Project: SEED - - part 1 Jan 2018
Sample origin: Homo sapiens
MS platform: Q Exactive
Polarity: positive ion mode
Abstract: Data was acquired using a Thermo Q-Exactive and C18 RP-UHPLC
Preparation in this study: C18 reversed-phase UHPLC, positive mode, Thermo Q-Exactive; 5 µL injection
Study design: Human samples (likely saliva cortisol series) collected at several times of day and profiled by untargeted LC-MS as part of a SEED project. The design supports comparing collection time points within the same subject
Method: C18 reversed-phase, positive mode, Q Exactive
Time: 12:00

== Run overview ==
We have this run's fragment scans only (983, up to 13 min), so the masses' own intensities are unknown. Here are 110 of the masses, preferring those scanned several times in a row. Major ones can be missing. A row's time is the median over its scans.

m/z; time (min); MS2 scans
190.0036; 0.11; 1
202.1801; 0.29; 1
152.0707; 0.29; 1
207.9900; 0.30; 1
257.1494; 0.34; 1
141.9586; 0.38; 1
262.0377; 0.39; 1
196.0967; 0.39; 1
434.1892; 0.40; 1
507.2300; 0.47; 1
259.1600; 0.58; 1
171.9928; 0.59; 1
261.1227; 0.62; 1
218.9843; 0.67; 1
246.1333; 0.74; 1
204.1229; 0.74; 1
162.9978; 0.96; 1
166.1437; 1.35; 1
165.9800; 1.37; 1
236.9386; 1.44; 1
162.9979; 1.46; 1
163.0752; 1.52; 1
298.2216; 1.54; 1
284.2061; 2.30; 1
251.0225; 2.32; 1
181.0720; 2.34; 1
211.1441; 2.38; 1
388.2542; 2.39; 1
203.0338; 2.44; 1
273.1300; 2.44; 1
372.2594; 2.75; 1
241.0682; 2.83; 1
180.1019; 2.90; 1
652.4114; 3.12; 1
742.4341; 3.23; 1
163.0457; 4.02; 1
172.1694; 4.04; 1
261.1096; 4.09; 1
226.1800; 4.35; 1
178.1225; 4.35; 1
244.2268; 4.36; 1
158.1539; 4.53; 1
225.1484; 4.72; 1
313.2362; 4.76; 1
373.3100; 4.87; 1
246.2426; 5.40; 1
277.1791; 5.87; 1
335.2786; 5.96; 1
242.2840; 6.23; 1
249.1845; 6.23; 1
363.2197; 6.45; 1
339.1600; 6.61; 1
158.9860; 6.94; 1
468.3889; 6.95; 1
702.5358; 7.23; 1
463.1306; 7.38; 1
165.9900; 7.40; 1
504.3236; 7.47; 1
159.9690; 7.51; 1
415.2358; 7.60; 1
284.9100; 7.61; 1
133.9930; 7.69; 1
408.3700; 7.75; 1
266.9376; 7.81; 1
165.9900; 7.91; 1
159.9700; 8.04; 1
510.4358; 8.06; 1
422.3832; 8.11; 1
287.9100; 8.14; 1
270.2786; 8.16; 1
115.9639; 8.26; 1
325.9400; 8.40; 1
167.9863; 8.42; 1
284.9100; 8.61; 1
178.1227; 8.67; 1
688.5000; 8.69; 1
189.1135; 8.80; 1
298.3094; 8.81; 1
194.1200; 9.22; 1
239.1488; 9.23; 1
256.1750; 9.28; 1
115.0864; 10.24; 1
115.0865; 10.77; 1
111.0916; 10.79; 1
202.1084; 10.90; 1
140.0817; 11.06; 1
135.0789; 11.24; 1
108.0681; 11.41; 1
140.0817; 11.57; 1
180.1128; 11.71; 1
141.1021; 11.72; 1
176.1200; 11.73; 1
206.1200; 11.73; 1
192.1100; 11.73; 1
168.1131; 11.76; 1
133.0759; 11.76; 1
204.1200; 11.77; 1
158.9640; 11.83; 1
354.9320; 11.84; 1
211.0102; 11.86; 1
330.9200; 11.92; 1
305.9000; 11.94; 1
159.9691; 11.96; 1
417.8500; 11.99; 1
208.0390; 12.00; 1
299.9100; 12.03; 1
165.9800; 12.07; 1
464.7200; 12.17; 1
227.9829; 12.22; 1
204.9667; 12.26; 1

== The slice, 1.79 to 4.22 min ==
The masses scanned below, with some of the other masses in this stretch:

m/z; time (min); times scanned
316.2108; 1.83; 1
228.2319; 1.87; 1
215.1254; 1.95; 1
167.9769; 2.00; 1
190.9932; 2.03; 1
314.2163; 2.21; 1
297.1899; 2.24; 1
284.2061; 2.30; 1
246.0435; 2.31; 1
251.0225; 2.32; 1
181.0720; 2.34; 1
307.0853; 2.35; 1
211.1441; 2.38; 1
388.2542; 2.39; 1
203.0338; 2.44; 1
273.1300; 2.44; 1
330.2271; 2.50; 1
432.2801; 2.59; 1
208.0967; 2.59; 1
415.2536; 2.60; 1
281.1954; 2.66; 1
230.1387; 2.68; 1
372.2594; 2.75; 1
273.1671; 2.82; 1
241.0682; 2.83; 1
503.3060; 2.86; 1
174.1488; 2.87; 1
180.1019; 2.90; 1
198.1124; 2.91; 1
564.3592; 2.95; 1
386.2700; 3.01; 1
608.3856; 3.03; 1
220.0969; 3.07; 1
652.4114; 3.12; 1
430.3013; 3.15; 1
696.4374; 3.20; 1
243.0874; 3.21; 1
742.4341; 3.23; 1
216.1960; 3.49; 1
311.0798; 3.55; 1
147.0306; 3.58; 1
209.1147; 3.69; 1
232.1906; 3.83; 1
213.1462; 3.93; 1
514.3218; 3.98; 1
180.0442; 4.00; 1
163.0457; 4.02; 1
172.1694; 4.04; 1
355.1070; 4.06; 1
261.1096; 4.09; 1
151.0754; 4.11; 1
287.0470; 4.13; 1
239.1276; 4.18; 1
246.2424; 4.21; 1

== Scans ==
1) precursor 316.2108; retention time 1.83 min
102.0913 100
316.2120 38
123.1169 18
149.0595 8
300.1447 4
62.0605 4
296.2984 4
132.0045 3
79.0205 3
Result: Likely formula C16H29NO5 ([M+H]+, ion C16H30NO5+).
Candidates for C16H29NO5 [M+H]+, with the chance of each: COC(=O)CCC(=O)OCCN1C(C)(C)CC(O)CC1(C)C: 0.21; COC(=O)CCC(=O)OC1CC(C)(C)N(CCO)C(C)(C)C1 (in silico): 0.06; something else: 0.73

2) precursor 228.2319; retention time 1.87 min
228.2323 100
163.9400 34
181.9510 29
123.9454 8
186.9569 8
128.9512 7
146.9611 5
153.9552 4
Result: Reads as inorganic or metal-containing ion.

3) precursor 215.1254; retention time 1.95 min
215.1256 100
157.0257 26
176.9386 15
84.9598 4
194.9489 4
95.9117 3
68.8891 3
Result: Composition C9H20NaO4+; not identified further. Another ion of the same compound would help confirm this.

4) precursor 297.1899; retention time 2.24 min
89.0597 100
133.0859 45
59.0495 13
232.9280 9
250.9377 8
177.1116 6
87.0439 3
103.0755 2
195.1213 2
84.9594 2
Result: Likely formula C13H28O7 ([M+H]+, ion C13H29O7+).
Candidates for C13H28O7 [M+H]+, with the chance of each: hexaethylene glycol monomethyl ether, COCCOCCOCCOCCOCCOCCO: 0.19; CC(CO)OCCOCCOCCOCCOCCO (in silico): 0.11; OCCCOCCOCCOCCOCCOCCO: 0.10; CC(O)COCCOCCOCCOCCOCCO: 0.09; something else: 0.51

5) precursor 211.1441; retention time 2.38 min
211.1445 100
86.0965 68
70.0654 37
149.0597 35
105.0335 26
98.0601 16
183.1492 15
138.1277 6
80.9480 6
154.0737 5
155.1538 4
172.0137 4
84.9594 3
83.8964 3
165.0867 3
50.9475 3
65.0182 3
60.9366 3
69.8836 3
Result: Formula C11H18N2O2, ion [M+H]+. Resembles Cyclo(proline-leucine) (CC(C)CC1NC(=O)C2CCCN2C1=O) but not peak for peak; possibly an isomer.

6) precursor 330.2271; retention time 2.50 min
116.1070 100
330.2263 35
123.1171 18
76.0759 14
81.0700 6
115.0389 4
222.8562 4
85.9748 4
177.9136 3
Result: Likely formula C17H31NO5 ([M+H]+, ion C17H32NO5+). Likely class: Fatty Acyls.
Candidates for C17H31NO5 [M+H]+, with the chance of each: COCCN1C(C)(C)CC(OC(=O)CCCC(=O)O)CC1(C)C (in silico): 0.09; COCCN1C(C)(C)CC(OC(=O)CCC(=O)OC)CC1(C)C (in silico): 0.06; something else: 0.85

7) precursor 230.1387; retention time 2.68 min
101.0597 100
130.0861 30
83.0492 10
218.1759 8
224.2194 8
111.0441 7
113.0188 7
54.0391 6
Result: Likely formula C11H19NO4 ([M+H]+, ion C11H20NO4+).

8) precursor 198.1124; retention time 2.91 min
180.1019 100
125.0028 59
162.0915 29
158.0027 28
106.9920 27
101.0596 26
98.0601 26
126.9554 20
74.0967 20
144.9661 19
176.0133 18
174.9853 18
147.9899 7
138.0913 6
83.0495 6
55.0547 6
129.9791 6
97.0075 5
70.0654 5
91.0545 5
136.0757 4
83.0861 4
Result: Precursor loses H2O to 180.1019, 2 H2O to 162.0915. Likely formula C10H15NO3 ([M+H]+, ion C10H16NO3+).

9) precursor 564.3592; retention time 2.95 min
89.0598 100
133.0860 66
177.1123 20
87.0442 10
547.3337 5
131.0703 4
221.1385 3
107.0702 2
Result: [M+NH4]+, C24H50O13, C(COCCOCCOCCOCCOCCOCCOCCO)OCCOCCOCCOCCO, dodecaethylene glycol [level 2]

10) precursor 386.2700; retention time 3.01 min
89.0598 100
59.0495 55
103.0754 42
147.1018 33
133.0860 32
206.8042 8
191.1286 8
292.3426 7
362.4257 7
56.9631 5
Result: By mass alone: 147.1018 C7H15O3+, 133.0860 C6H13O3+, 103.0754 C5H11O2+, 89.0598 C4H9O2+, 59.0495 C3H7O+. Possible markers: 133.0860 (polyethylene glycol unit), 89.0598 (polyethylene glycol unit). No confident formula. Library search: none.

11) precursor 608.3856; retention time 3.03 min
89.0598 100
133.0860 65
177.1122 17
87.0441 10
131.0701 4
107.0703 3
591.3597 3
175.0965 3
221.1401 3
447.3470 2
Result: Formula C26H54O14, ion [M+NH4]+. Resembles HO-PEG13-OH (OCCOCCOCCOCCOCCOCCOCCOCCOCCOCCOCCOCCOCCO) but not peak for peak; possibly an isomer.

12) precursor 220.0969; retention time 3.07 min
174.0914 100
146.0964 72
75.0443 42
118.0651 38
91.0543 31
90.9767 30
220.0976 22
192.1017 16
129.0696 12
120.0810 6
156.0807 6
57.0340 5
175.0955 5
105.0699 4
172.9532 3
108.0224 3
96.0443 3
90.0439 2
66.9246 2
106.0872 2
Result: Composition C12H14NO3+; not identified further.

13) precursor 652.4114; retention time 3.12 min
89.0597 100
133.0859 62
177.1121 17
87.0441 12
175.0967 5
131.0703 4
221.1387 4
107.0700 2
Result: Tentative: HO-PEG14-OH (C28H58O15, [M+NH4]+), OCCOCCOCCOCCOCCOCCOCCOCCOCCOCCOCCOCCOCCOCCO, or a close isomer.

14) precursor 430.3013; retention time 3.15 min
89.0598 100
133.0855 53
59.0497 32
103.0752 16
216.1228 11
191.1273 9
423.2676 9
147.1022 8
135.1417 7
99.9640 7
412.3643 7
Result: Likely formula C19H40O9 ([M+NH4]+, ion C19H44NO9+).

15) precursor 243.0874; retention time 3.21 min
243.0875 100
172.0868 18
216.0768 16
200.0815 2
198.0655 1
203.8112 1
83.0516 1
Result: lumichrome, Cc1cc2nc3[nH]c(=O)[nH]c(=O)c3nc2cc1C; C12H10N4O2, [M+H]+. No standard was run. Likely class: Pteridines and derivatives.
Candidates for C12H10N4O2 [M+H]+, with the chance of each: lumichrome, Cc1cc2nc3[nH]c(=O)[nH]c(=O)c3nc2cc1C: 0.94; something else: 0.06

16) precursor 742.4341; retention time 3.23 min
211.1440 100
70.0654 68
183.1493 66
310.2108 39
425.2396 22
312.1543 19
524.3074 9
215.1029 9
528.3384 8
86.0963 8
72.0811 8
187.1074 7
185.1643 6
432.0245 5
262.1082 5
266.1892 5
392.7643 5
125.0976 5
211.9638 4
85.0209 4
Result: Likely formula C34H59N7O11 ([M+H]+, ion C34H60N7O11+).

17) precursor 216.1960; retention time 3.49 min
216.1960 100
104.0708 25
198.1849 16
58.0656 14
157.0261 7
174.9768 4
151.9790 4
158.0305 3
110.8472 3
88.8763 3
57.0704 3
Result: Likely formula C12H25NO2 ([M+H]+, ion C12H26NO2+).
Candidates for C12H25NO2 [M+H]+, with the chance of each: butoctamide, CCCCC(CC)CNC(=O)CC(C)O: 0.18; something else: 0.82

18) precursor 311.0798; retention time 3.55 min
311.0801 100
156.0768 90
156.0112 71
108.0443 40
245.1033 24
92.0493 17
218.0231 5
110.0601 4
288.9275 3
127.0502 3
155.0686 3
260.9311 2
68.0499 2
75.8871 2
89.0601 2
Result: [M+H]+ of Sulfadimethoxine (C12H14N4O4S); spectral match. COc1cc(NS(=O)(=O)c2ccc(N)cc2)nc(OC)n1 The isomer Sulfadoxine (COc1ncnc(NS(=O)(=O)c2ccc(N)cc2)c1OC) fits about as well.

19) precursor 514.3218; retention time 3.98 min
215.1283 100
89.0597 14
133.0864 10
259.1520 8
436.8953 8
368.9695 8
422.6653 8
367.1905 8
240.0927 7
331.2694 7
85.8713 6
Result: Likely formula C23H44O11 ([M+NH4]+, ion C23H48NO11+).

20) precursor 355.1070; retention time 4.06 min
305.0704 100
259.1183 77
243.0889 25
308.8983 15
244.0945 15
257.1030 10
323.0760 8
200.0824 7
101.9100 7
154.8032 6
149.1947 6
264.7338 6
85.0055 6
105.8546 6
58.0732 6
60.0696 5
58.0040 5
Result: Likely formula C14H18N4O5S ([M+H]+, ion C14H19N4O5S+).

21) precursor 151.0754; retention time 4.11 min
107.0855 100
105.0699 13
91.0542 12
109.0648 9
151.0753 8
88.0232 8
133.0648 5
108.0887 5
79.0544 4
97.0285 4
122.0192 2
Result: Likely formula C9H10O2 ([M+H]+, ion C9H11O2+).
Candidates for C9H10O2 [M+H]+, with the chance of each: 3,4-Dimethylbenzoic acid, Cc1ccc(C(=O)O)cc1C: 0.23; Hydrocinnamic acid, O=C(O)CCc1ccccc1: 0.09; 3,5-dimethylbenzoic acid, Cc1cc(C)cc(C(=O)O)c1: 0.08; 2,3-dimethylbenzoic acid, Cc1cccc(C(=O)O)c1C: 0.07; 2,4-dimethylbenzoic acid, Cc1ccc(C(=O)O)c(C)c1: 0.05; something else: 0.48

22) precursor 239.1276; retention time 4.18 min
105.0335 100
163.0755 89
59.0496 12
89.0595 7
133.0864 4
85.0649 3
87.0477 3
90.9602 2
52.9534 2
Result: Likely formula C13H18O4 ([M+H]+, ion C13H19O4+).
Candidates for C13H18O4 [M+H]+, with the chance of each: 2-[2-(2-methoxyethoxy)ethoxy]-1-phenylethanone, COCCOCCOCC(=O)c1ccccc1: 0.14; 1-(2-hydroxypropoxy)propan-2-yl benzoate, CC(O)COCC(C)OC(=O)c1ccccc1: 0.09; something else: 0.77

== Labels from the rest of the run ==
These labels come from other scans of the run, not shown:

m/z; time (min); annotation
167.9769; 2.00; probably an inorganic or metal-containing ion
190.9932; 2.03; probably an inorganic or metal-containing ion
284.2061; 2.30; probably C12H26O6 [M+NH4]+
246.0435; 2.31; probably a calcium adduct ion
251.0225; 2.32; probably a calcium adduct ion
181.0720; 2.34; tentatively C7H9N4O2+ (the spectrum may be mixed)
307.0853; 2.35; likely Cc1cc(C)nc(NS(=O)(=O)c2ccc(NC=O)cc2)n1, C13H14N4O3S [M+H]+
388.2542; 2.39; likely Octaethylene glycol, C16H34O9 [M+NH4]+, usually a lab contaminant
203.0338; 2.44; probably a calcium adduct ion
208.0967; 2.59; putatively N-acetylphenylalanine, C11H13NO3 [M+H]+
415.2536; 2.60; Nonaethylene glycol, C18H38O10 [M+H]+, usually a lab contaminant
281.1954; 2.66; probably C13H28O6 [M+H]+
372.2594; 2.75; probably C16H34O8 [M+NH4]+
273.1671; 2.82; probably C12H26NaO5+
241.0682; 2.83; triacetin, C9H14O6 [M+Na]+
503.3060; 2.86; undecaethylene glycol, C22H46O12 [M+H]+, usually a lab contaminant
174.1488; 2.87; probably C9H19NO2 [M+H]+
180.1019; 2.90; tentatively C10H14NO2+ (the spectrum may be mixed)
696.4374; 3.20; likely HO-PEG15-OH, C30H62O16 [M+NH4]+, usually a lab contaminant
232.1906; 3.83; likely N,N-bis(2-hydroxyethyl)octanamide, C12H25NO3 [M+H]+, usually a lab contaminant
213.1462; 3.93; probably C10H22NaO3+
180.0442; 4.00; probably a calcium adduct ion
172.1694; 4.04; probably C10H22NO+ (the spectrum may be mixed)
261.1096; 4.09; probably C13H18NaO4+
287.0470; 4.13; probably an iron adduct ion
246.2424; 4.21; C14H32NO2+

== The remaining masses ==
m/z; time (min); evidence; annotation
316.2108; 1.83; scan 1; probably C16H29NO5 [M+H]+
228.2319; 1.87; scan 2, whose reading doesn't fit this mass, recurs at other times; unknown (perhaps background, or a peak's tail)
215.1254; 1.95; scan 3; probably C9H20NaO4+
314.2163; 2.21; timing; probably [M+NH4]+ of the molecule that gives 297.1899 (C13H28O7)
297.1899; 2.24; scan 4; probably C13H28O7 [M+H]+
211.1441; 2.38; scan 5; tentatively Cyclo(proline-leucine) or an isomer, C11H18N2O2 [M+H]+
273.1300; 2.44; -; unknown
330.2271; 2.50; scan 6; probably C17H31NO5 [M+H]+
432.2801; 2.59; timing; probably [M+NH4]+ of the molecule that gives 415.2536 (Nonaethylene glycol), usually a lab contaminant
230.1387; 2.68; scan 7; probably C11H19NO4 [M+H]+
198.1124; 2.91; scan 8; probably C10H15NO3 [M+H]+
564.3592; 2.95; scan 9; putatively dodecaethylene glycol, C24H50O13 [M+NH4]+, usually a lab contaminant
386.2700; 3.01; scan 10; unknown
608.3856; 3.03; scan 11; tentatively HO-PEG13-OH or an isomer, C26H54O14 [M+NH4]+, usually a lab contaminant
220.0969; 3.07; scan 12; C12H14NO3+
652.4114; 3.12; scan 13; tentatively HO-PEG14-OH or an isomer, C28H58O15 [M+NH4]+, usually a lab contaminant
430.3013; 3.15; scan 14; probably C19H40O9 [M+NH4]+
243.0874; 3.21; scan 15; lumichrome, C12H10N4O2 [M+H]+
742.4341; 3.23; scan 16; probably C34H59N7O11 [M+H]+
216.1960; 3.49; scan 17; probably C12H25NO2 [M+H]+
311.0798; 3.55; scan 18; putatively Sulfadimethoxine or an isomer, C12H14N4O4S [M+H]+, often an added standard
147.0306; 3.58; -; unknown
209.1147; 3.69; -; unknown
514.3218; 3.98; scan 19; probably C23H44O11 [M+NH4]+
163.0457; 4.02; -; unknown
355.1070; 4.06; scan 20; probably C14H18N4O5S [M+H]+
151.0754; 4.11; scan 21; probably C9H10O2 [M+H]+
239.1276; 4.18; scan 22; probably C13H18O4 [M+H]+

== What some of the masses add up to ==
- At 2.24 min, 2 masses probably come from one molecule, C13H28O7: 297.1899 [M+H]+ and 314.2163 [M+NH4]+.
- At 2.60 min, 2 masses probably come from one molecule, Nonaethylene glycol (C18H38O10), usually a lab contaminant: 415.2536 [M+H]+ and 432.2801 [M+NH4]+.